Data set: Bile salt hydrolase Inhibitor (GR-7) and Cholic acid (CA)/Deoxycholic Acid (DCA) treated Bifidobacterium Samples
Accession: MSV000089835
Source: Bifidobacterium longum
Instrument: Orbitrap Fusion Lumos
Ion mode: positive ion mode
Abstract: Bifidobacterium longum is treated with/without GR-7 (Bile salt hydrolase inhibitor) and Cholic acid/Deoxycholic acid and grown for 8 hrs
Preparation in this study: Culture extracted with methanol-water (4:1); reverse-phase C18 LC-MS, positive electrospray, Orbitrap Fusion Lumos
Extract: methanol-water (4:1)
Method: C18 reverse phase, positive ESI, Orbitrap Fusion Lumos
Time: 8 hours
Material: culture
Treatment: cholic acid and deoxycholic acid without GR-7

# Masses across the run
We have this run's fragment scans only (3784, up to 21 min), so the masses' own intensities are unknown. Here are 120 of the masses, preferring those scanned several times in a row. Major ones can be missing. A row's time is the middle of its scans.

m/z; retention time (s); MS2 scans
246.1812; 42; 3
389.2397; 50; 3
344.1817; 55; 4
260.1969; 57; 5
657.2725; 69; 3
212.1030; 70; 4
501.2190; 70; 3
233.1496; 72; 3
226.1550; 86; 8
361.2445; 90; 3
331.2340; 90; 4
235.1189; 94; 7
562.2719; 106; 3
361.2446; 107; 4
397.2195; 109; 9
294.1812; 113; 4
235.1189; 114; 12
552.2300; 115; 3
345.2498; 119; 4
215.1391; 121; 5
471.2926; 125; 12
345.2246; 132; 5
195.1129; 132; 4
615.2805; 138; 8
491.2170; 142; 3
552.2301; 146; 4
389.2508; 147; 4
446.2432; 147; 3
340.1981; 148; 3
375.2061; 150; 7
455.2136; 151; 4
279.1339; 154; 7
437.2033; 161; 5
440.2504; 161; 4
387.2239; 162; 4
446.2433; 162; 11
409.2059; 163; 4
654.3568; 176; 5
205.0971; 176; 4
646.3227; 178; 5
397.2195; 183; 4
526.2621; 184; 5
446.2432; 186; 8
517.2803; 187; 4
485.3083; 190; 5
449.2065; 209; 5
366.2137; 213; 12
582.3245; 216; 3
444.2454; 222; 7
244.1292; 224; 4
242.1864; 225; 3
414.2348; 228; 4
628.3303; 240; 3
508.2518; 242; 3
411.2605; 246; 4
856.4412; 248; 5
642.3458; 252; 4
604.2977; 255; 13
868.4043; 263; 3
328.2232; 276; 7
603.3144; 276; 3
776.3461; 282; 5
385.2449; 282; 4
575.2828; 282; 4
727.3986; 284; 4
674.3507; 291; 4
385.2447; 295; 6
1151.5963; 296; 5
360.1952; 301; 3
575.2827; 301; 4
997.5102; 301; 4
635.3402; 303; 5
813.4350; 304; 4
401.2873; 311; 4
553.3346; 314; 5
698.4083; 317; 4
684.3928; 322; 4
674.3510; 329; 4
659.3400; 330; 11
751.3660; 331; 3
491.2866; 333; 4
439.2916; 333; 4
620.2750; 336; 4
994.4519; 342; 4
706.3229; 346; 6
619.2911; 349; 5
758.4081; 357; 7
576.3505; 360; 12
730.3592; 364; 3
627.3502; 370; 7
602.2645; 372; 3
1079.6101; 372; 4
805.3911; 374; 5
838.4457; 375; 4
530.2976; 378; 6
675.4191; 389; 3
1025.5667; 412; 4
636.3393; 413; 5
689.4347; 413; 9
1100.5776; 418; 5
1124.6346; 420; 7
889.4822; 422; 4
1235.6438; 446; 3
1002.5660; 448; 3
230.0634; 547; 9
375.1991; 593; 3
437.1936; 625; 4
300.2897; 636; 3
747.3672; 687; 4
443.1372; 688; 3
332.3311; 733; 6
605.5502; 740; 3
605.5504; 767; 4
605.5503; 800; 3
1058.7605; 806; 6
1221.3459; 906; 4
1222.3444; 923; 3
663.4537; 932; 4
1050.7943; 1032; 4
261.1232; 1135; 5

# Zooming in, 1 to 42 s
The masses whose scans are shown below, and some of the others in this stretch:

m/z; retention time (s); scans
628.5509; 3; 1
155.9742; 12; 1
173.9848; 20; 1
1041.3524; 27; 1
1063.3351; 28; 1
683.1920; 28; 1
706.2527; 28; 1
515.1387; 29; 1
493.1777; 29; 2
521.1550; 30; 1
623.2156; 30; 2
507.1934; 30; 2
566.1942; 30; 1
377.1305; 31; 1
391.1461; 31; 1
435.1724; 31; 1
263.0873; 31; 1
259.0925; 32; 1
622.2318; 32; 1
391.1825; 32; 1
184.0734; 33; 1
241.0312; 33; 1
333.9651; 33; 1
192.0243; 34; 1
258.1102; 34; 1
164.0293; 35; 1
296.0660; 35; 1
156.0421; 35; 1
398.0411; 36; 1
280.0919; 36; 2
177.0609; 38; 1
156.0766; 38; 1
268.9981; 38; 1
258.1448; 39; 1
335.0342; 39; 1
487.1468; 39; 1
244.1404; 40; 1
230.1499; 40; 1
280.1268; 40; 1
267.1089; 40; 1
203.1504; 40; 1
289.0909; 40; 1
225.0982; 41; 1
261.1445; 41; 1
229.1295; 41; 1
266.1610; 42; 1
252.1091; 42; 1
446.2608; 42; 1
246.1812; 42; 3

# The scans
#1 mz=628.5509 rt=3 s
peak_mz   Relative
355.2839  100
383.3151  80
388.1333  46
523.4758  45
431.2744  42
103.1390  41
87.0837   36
C37H74NO6+; most likely C37H70O6 as [M+NH4]+. No structure assigned.

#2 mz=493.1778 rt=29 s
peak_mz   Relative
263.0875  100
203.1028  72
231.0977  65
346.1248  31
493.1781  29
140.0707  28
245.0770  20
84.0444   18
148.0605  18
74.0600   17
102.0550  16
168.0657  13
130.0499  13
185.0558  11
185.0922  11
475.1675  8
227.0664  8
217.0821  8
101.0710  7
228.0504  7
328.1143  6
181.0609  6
C18H29N4O12+; most likely C18H28N4O12 as [M+H]+. No structure assigned. Class: Polypeptides.
Peak formulas, by exact mass: 74.0600 C3H8NO+ | 84.0444 C4H6NO+ | 101.0710 C4H9N2O+ | 102.0550 C4H8NO2+ | 130.0499 C5H8NO3+ | 140.0707 C7H10NO2+ | 148.0605 C5H10NO4+ | 168.0657 C8H10NO3+ | 181.0609 C8H9N2O3+ | 185.0558 C7H9N2O4+ | 185.0922 C8H13N2O3+ | 203.1028 C8H15N2O4+ | 217.0821 C8H13N2O5+ | 227.0664 C9H11N2O5+ | 228.0504 C9H10NO6+ | 231.0977 C9H15N2O5+ | 245.0770 C9H13N2O6+ | 263.0875 C9H15N2O7+ | 328.1143 C13H18N3O7+ | 346.1248 C13H20N3O8+ | 475.1675 C18H27N4O11+ (H2O lost) | 493.1781 precursor
Possible structures for C18H28N4O12 [M+H]+ (probability): 18% CC(O)C(N)C(=O)NC(CCC(=O)O)C(=O)NC(CC(=O)O)C(=O)NC(CCC(=O)O)C(=O)O (in silico) | 82% not listed

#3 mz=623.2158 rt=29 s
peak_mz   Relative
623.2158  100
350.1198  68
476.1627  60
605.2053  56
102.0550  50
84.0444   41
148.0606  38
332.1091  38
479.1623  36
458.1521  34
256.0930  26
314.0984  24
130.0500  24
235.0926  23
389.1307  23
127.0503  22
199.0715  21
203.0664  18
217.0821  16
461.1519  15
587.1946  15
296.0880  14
C22H35N6O15+; most likely C22H34N6O15 as [M+H]+. No structure assigned. Class: Polypeptides.
Peak formulas, by exact mass: 84.0444 C4H6NO+ | 102.0550 C4H8NO2+ | 127.0503 C5H7N2O2+ | 130.0500 C5H8NO3+ | 148.0606 C5H10NO4+ | 256.0930 C10H14N3O5+ | 296.0880 C12H14N3O6+ | 314.0984 C12H16N3O7+ | 332.1091 C12H18N3O8+ | 350.1198 C12H20N3O9+ | 389.1307 C14H21N4O9+ | 458.1521 C17H24N5O10+ | 461.1519 C17H25N4O11+ | 476.1627 C17H26N5O11+ | 479.1623 C17H27N4O12+ | 587.1946 C22H31N6O13+ (2 H2O lost) | 605.2053 C22H33N6O14+ (H2O lost) | 623.2158 precursor
Possible structures for C22H34N6O15 [M+H]+ (probability): 20% NCC(=O)NC(CO)C(=O)NC(CCC(=O)O)C(=O)NC(CC(=O)O)C(=O)NC(CO)C(=O)NC(CCC(=O)O)C(=O)O (in silico) | 80% not listed

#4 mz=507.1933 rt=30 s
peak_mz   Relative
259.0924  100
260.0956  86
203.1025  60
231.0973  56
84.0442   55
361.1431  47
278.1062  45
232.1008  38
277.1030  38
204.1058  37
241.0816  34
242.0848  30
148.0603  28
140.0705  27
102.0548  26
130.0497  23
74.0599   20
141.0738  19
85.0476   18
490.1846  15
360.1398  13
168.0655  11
C19H31N4O12+; most likely C19H30N4O12 as [M+H]+. No structure assigned. Class: Polypeptides.
Peak formulas, by exact mass: 74.0599 C3H8NO+ | 84.0442 C4H6NO+ | 102.0548 C4H8NO2+ | 130.0497 C5H8NO3+ | 140.0705 C7H10NO2+ | 148.0603 C5H10NO4+ | 168.0655 C8H10NO3+ | 203.1025 C8H15N2O4+ | 231.0973 C9H15N2O5+ | 241.0816 C10H13N2O5+ | 259.0924 C10H15N2O6+ | 277.1030 C10H17N2O7+ | 360.1398 C14H22N3O8+
Possible structures for C19H30N4O12 [M+H]+ (probability): 11% CC(O)C(N)C(=O)NC(CCC(=O)O)C(=O)NC(CCC(=O)O)C(=O)NC(CCC(=O)O)C(=O)O (in silico) | 89% not listed

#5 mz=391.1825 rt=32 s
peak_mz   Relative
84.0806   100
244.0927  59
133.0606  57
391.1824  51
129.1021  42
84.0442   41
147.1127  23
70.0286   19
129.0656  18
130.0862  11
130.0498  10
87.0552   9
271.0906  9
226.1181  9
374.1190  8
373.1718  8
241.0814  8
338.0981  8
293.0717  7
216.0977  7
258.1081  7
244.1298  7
C15H27N4O8+; most likely C15H26N4O8 as [M+H]+. No structure assigned.
Peak formulas, by exact mass: 70.0286 C3H4NO+ | 84.0442 C4H6NO+ | 84.0806 C5H10N+ | 87.0552 C3H7N2O+ | 129.0656 C5H9N2O2+ | 129.1021 C6H13N2O+ | 130.0498 C5H8NO3+ | 130.0862 C6H12NO2+ | 133.0606 C4H9N2O3+ | 147.1127 C6H15N2O2+ | 216.0977 C8H14N3O4+ | 226.1181 C10H16N3O3+ | 241.0814 C10H13N2O5+ | 244.0927 C9H14N3O5+ | 244.1298 C10H18N3O4+ | 258.1081 C10H16N3O5+ | 293.0717 C8H13N4O8+ (C7H14 lost) | 373.1718 C15H25N4O7+ (H2O lost) | 391.1824 precursor

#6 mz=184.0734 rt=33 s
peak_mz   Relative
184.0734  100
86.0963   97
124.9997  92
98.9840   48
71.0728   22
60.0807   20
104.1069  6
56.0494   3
[M]+, C5H15NO4P, C[N+](C)(C)CCOP(=O)(O)O, Phosphocholine [level 2]. Compound class: Organic nitrogen compounds / Organonitrogen compounds.
Peak formulas, by exact mass: 56.0494 C3H6N+ | 60.0807 C3H10N+ protonated trimethylamine | 86.0963 C5H12N+ (H3PO4 lost) | 98.9840 H4O4P+ (C5H11N lost) | 104.1069 C5H14NO+ choline | 124.9997 C2H6O4P+ (C3H9N lost) | 184.0734 precursor

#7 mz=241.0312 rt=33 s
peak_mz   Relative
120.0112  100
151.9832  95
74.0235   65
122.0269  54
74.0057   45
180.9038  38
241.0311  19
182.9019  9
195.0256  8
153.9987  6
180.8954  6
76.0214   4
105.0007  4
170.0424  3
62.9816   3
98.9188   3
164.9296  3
Putatively Cystine (C6H12N2O4S2, [M+H]+): C(N)(CSSCC(N)C(=O)O)C(=O)O. Compound class: Carboxylic acids and derivatives.
Peak formulas, by exact mass: 74.0057 C2H4NS+ | 74.0235 C2H4NO2+ | 76.0214 C2H6NS+ | 105.0007 C3H5O2S+ | 120.0112 C3H6NO2S+ | 122.0269 C3H8NO2S+ | 151.9832 C3H6NO2S2+ (C3H7NO2 lost) | 153.9987 C3H8NO2S2+ (C3H5NO2 lost) | 195.0256 C5H11N2O2S2+ (CH2O2 lost) | 241.0311 precursor

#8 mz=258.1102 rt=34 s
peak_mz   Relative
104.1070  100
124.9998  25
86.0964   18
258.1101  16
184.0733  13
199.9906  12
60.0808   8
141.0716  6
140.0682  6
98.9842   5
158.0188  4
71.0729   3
Neutral formula C8H20NO6P ([M+H]+); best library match Glycero-3-phosphocholine, SMILES C[N+](C)(C)CCOP(=O)([O-])OCC(O)CO. Belongs to Lipids and lipid-like molecules / Glycerophospholipids.
Peak formulas, by exact mass: 60.0808 C3H10N+ | 86.0964 C5H12N+ | 98.9842 H4O4P+ | 104.1070 C5H14NO+ | 124.9998 C2H6O4P+ | 184.0733 C5H15NO4P+ (C3H6O2 lost) | 258.1101 precursor

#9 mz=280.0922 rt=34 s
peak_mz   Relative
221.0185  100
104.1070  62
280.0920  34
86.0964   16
Comes out with scan 8, and together they fit one molecule, C8H20NO6P, as [M+H]+ there and [M+Na]+ here. [M+Na]+ of C8H20NO6P: Glycero-3-phosphocholine, C[N+](C)(C)CCOP(=O)([O-])OCC(O)CO. Class: Glycerophospholipids.
Peak formulas, by exact mass: 86.0964 C5H12N+ | 104.1070 C5H14NO+ choline | 221.0185 C5H11NaO6P+ (*CCOP(=O)([O-])OCC(O)CO) | 280.0920 precursor
Possible structures for C8H20NO6P [M+Na]+ (probability): 98% Glycero-3-phosphocholine, C[N+](C)(C)CCOP(=O)([O-])OCC(O)CO | 2% not listed

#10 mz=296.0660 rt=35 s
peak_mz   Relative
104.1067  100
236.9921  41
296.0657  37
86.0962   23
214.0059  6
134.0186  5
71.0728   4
Elutes with scan 8, and the two masses fit one molecule, C8H20NO6P, as [M+H]+ there and [M+K]+ here. [M+K]+ of C8H20NO6P: Glycero-3-phosphocholine, C[N+](C)(C)CCOP(=O)([O-])OCC(O)CO. Class: Glycerophospholipids.
Peak formulas, by exact mass: 86.0962 C5H12N+ | 104.1067 C5H14NO+ choline | 236.9921 C5H11KO6P+ (*CCOP(=O)([O-])OCC(O)CO) | 296.0657 precursor
Possible structures for C8H20NO6P [M+K]+ (probability): 95% Glycero-3-phosphocholine, C[N+](C)(C)CCOP(=O)([O-])OCC(O)CO | 5% not listed

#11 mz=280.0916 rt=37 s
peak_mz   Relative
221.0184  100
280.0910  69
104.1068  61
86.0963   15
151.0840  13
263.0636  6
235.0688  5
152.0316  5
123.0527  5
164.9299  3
Appears at about the same time as scan 8, and together they fit one molecule, C8H20NO6P, as [M+H]+ there and [M+Na]+ here. [M+Na]+ of C8H20NO6P: Glycero-3-phosphocholine, C[N+](C)(C)CCOP(=O)([O-])OCC(O)CO. Class: Glycerophospholipids.
Peak formulas, by exact mass: 86.0963 C5H12N+ | 104.1068 C5H14NO+ choline | 221.0184 C5H11NaO6P+ (*CCOP(=O)([O-])OCC(O)CO) | 280.0910 precursor
Possible structures for C8H20NO6P [M+Na]+ (probability): 97% Glycero-3-phosphocholine, C[N+](C)(C)CCOP(=O)([O-])OCC(O)CO | 3% not listed

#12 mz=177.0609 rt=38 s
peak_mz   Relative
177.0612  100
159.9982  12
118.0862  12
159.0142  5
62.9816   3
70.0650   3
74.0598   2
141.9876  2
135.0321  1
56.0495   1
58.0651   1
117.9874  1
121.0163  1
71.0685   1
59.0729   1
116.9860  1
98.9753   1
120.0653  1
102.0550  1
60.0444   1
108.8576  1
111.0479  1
Unknown.

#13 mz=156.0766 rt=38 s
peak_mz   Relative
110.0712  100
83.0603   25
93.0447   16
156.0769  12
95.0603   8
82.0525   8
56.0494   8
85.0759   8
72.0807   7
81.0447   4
C6H9N3O2, seen as [M+H]+. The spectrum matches histidine, NC(Cc1c[nH]cn1)C(=O)O (MSI level 2). Regioisomers cannot be ruled out by MS2. (Organic acids and derivatives / Carboxylic acids and derivatives).
Peak formulas, by exact mass: 56.0494 C3H6N+ | 81.0447 C4H5N2+ (*Cc1c[nH]cn1) | 83.0603 C4H7N2+ (*Cc1c[nH]cn1) | 93.0447 C5H5N2+ (CH5NO2 lost) | 95.0603 C5H7N2+ (CH3NO2 lost) | 110.0712 C5H8N3+ histidine immonium | 156.0769 precursor

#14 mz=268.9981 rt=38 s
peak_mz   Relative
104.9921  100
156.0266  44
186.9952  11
Probably not a sample metabolite as such: salt cluster ion, C6H9O6Na4+.

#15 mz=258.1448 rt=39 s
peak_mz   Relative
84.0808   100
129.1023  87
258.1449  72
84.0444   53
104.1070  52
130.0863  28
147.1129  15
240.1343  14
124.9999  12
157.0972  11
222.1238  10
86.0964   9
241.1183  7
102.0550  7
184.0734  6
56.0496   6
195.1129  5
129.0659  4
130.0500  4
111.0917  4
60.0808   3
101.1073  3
Composition C11H20N3O4+; not identified further. Class: Carboxylic acids and derivatives.
Peak formulas, by exact mass: 56.0496 C3H6N+ | 84.0444 C4H6NO+ | 84.0808 C5H10N+ | 86.0964 C5H12N+ | 102.0550 C4H8NO2+ | 104.1070 C5H14NO+ | 129.1023 C6H13N2O+ | 130.0863 C6H12NO2+ | 147.1129 C6H15N2O2+ | 157.0972 C7H13N2O2+ | 195.1129 C10H15N2O2+ (CH5NO2 lost) | 222.1238 C11H16N3O2+ (2 H2O lost) | 240.1343 C11H18N3O3+ (H2O lost) | 241.1183 C11H17N2O4+ (NH3 lost) | 258.1449 precursor

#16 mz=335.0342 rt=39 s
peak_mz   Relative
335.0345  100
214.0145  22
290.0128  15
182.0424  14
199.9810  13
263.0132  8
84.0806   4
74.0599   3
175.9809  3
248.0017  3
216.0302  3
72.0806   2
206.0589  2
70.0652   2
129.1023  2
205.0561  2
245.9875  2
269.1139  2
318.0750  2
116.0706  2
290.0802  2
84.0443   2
C9H16N2NaO6S2+; most likely C9H16N2O6S2 as [M+Na]+. No structure assigned. Class: Carboxylic acids and derivatives.
Peak formulas, by exact mass: 70.0652 C4H8N+ | 72.0806 C4H10N+ | 74.0599 C3H8NO+ | 84.0443 C4H6NO+ | 84.0806 C5H10N+ | 116.0706 C5H10NO2+ | 129.1023 C6H13N2O+ | 182.0424 C6H9NNaO4+ | 199.9810 C5H7NNaO2S2+ | 214.0145 C6H9NNaO4S+ | 216.0302 C6H11NNaO4S+ | 248.0017 C6H11NNaO4S2+ (C3H5NO2 lost) | 263.0132 C6H12N2NaO4S2+ (C3H4O2 lost) | 290.0128 C8H13NNaO5S2+ (CH3NO lost) | 335.0345 precursor
Possible structures for C9H16N2O6S2 [M+Na]+ (probability): 11% CC(O)C(=O)NC(CSSCC(N)C(=O)O)C(=O)O (in silico) | 8% CC(NC(CSSCC(N)C(=O)O)C(=O)O)C(=O)O | 81% not listed

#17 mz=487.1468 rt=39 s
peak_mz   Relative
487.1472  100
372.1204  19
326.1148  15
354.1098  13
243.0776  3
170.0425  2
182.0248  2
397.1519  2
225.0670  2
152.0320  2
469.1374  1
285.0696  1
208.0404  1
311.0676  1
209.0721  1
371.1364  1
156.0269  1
C17H28N4NaO9S+; most likely C17H28N4O9S as [M+Na]+. No structure assigned. Class: Polypeptides. This ion alone may not settle the call.
Peak formulas, by exact mass: 152.0320 C5H7NNaO3+ | 170.0425 C5H9NNaO4+ | 182.0248 C6H9NNaO2S+ | 208.0404 C8H11NNaO2S+ | 209.0721 C8H14N2NaOS+ | 311.0676 C11H16N2NaO5S+ | 326.1148 C12H21N3NaO4S+ | 354.1098 C13H21N3NaO5S+ | 372.1204 C13H23N3NaO6S+ | 397.1519 C15H26N4NaO5S+ (C2H2O4 lost) | 487.1472 precursor

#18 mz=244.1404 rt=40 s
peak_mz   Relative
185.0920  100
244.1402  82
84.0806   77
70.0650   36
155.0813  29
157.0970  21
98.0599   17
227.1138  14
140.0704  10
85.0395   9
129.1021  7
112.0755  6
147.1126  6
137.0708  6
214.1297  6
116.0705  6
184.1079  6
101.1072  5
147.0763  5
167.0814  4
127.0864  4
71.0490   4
C9H18N5O3+; most likely C9H17N5O3 as [M+H]+. No structure assigned. Class: Carboxylic acids and derivatives.
Peak formulas, by exact mass: 70.0650 C4H8N+ | 71.0490 C4H7O+ | 84.0806 C5H10N+ | 85.0395 C3H5N2O+ | 98.0599 C5H8NO+ | 101.1072 C5H13N2+ | 112.0755 C6H10NO+ | 116.0705 C5H10NO2+ | 127.0864 C6H11N2O+ | 129.1021 C6H13N2O+ | 137.0708 C7H9N2O+ | 140.0704 C7H10NO2+ | 147.0763 C5H11N2O3+ (C4H7N3 lost) | 147.1126 C6H15N2O2+ (C3H3N3O lost) | 155.0813 C7H11N2O2+ (C2H7N3O lost) | 157.0970 C7H13N2O2+ (C2H5N3O lost) | 167.0814 C8H11N2O2+ (CH7N3O lost) | 184.1079 C8H14N3O2+ (CH4N2O lost) | 185.0920 C8H13N2O3+ (CH5N3 lost) | 214.1297 C8H16N5O2+ (CH2O lost) | 227.1138 C9H15N4O3+ (NH3 lost) | 244.1402 precursor

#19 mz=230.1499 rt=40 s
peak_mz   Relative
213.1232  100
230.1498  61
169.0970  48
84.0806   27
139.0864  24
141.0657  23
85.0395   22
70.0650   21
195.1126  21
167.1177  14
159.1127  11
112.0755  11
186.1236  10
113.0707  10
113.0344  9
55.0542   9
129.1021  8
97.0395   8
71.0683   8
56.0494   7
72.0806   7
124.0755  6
C10H20N3O3+; most likely C10H19N3O3 as [M+H]+. No structure assigned.
Peak formulas, by exact mass: 55.0542 C4H7+ | 56.0494 C3H6N+ | 70.0650 C4H8N+ | 72.0806 C4H10N+ | 84.0806 C5H10N+ | 85.0395 C3H5N2O+ | 97.0395 C4H5N2O+ | 112.0755 C6H10NO+ | 113.0344 C4H5N2O2+ | 113.0707 C5H9N2O+ | 124.0755 C7H10NO+ | 129.1021 C6H13N2O+ | 139.0864 C7H11N2O+ (C3H9NO2 lost) | 141.0657 C6H9N2O2+ (C4H11NO lost) | 159.1127 C7H15N2O2+ (C3H5NO lost) | 167.1177 C9H15N2O+ (CH5NO2 lost) | 169.0970 C8H13N2O2+ (C2H7NO lost) | 186.1236 C8H16N3O2+ (C2H4O lost) | 195.1126 C10H15N2O2+ (H2O + NH3 lost) | 213.1232 C10H17N2O3+ (NH3 lost) | 230.1498 precursor
Possible structures for C10H19N3O3 [M+H]+ (probability): 13% CC(O)C1NC(=O)C(CCCCN)NC1=O (in silico) | 87% not listed

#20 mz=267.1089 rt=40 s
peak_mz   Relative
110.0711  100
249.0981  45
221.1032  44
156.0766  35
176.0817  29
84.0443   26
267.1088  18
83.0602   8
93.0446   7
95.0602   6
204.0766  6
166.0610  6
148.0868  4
Tentatively O=C1CCC(C(=O)NC(Cc2cnc[nH]2)C(=O)O)N1 or a related isomer (C11H14N4O4, [M+H]+). Class: Carboxylic acids and derivatives.
Peak formulas, by exact mass: 83.0602 C4H7N2+ | 84.0443 C4H6NO+ | 93.0446 C5H5N2+ | 95.0602 C5H7N2+ | 110.0711 C5H8N3+ | 156.0766 C6H10N3O2+ | 166.0610 C7H8N3O2+ | 176.0817 C9H10N3O+ (C2H5NO3 lost) | 204.0766 C10H10N3O2+ (CH5NO2 lost) | 221.1032 C10H13N4O2+ (CH2O2 lost) | 249.0981 C11H13N4O3+ (H2O lost) | 267.1088 precursor

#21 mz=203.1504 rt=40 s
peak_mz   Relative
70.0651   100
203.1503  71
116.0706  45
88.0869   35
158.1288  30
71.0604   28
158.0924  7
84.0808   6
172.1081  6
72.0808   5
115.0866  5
Tentatively Symmetric dimethylarginine, CN=C(NC)NCCCC(N)C(=O)O (C8H18N4O2, [M+H]+). Class: Carboxylic acids and derivatives.
Peak formulas, by exact mass: 70.0651 C4H8N+ | 71.0604 C3H7N2+ | 72.0808 C4H10N+ | 84.0808 C5H10N+ | 88.0869 C3H10N3+ | 115.0866 C5H11N2O+ (C3H8N2O lost) | 116.0706 C5H10NO2+ (C3H9N3 lost) | 158.0924 C6H12N3O2+ (C2H7N lost) | 158.1288 C7H16N3O+ (CH3NO lost) | 172.1081 C7H14N3O2+ (CH5N lost) | 203.1503 precursor
Possible structures for C8H18N4O2 [M+H]+ (probability): 52% Symmetric dimethylarginine, CN=C(NC)NCCCC(N)C(=O)O | 12% N,N-dimethylarginine, [H]N=C(NCCCC(N)C(=O)O)N(C)C | 36% not listed

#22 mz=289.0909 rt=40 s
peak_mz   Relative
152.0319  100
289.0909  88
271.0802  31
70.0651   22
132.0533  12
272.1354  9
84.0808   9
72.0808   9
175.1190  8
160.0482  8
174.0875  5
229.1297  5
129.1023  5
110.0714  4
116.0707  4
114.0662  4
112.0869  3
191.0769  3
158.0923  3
Comes out with scan 20, and together they fit one molecule, C11H14N4O4, as [M+H]+ there and [M+Na]+ here. Tentatively O=C1CCC(C(=O)NC(Cc2cnc[nH]2)C(=O)O)N1 or a related isomer (C11H14N4O4, [M+Na]+). Class: Carboxylic acids and derivatives.
Peak formulas, by exact mass: 70.0651 C4H8N+ | 72.0808 C4H10N+ | 84.0808 C5H10N+ | 110.0714 C5H8N3+ | 132.0533 C5H7N3Na+ | 152.0319 C5H7NNaO3+ | 160.0482 C6H7N3NaO+ | 174.0875 C6H12N3O3+ | 271.0802 C11H12N4NaO3+ (H2O lost) | 289.0909 precursor

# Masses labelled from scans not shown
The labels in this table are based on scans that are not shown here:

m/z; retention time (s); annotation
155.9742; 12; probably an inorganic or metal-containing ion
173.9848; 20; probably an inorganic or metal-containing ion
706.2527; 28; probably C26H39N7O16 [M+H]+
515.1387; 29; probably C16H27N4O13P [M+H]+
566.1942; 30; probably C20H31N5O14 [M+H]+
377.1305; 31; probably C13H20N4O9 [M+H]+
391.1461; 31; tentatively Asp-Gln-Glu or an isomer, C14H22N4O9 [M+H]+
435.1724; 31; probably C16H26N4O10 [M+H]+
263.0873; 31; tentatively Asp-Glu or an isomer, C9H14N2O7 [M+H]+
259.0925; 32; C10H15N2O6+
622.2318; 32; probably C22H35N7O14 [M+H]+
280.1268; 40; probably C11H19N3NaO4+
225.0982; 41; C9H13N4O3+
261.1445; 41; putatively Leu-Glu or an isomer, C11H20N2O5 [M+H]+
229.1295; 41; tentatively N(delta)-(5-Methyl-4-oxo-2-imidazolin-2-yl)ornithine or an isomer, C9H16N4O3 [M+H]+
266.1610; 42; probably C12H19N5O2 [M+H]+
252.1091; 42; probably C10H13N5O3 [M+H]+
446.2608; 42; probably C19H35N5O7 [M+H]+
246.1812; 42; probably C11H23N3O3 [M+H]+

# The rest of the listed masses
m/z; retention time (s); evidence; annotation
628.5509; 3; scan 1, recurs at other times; probably C37H70O6 [M+NH4]+ (perhaps background, or a peak's tail)
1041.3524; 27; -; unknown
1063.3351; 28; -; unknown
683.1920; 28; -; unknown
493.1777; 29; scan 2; probably C18H28N4O12 [M+H]+
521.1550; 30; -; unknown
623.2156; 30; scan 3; probably C22H34N6O15 [M+H]+
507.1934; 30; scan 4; probably C19H30N4O12 [M+H]+
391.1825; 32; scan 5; probably C15H26N4O8 [M+H]+
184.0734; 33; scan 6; putatively Phosphocholine, C5H15NO4P [M]+
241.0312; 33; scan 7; putatively Cystine, C6H12N2O4S2 [M+H]+
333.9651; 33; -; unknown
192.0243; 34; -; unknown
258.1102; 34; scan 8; putatively Glycero-3-phosphocholine, C8H20NO6P [M+H]+
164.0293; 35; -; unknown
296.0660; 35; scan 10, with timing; probably [M+K]+ of the molecule that gives 258.1102 (putatively Glycero-3-phosphocholine)
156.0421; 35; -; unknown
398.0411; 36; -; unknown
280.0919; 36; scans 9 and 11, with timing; probably [M+Na]+ of the molecule that gives 258.1102 (putatively Glycero-3-phosphocholine)
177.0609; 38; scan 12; unknown
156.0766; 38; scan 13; putatively histidine, C6H9N3O2 [M+H]+
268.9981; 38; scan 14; probably a salt cluster ion
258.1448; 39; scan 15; C11H20N3O4+
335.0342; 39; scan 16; probably C9H16N2O6S2 [M+Na]+
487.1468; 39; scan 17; probably C17H28N4O9S [M+Na]+
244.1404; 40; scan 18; probably C9H17N5O3 [M+H]+
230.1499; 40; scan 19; probably C10H19N3O3 [M+H]+
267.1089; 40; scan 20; tentatively O=C1CCC(C(=O)NC(Cc2cnc[nH]2)C(=O)O)N1 or an isomer, C11H14N4O4 [M+H]+
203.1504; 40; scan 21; tentatively Symmetric dimethylarginine, C8H18N4O2 [M+H]+
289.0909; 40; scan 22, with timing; probably [M+Na]+ of the molecule that gives 267.1089 (tentatively O=C1CCC(C(=O)NC(Cc2cnc[nH]2)C(=O)O)N1 or an isomer)

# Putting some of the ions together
- At 34 s, 3 masses probably come from one molecule, putatively Glycero-3-phosphocholine (C8H20NO6P): 258.1102 [M+H]+, 280.0919 [M+Na]+ and 296.0660 [M+K]+.
- At 40 s, 2 masses probably come from one molecule, tentatively O=C1CCC(C(=O)NC(Cc2cnc[nH]2)C(=O)O)N1 or an isomer (C11H14N4O4): 267.1089 [M+H]+ and 289.0909 [M+Na]+.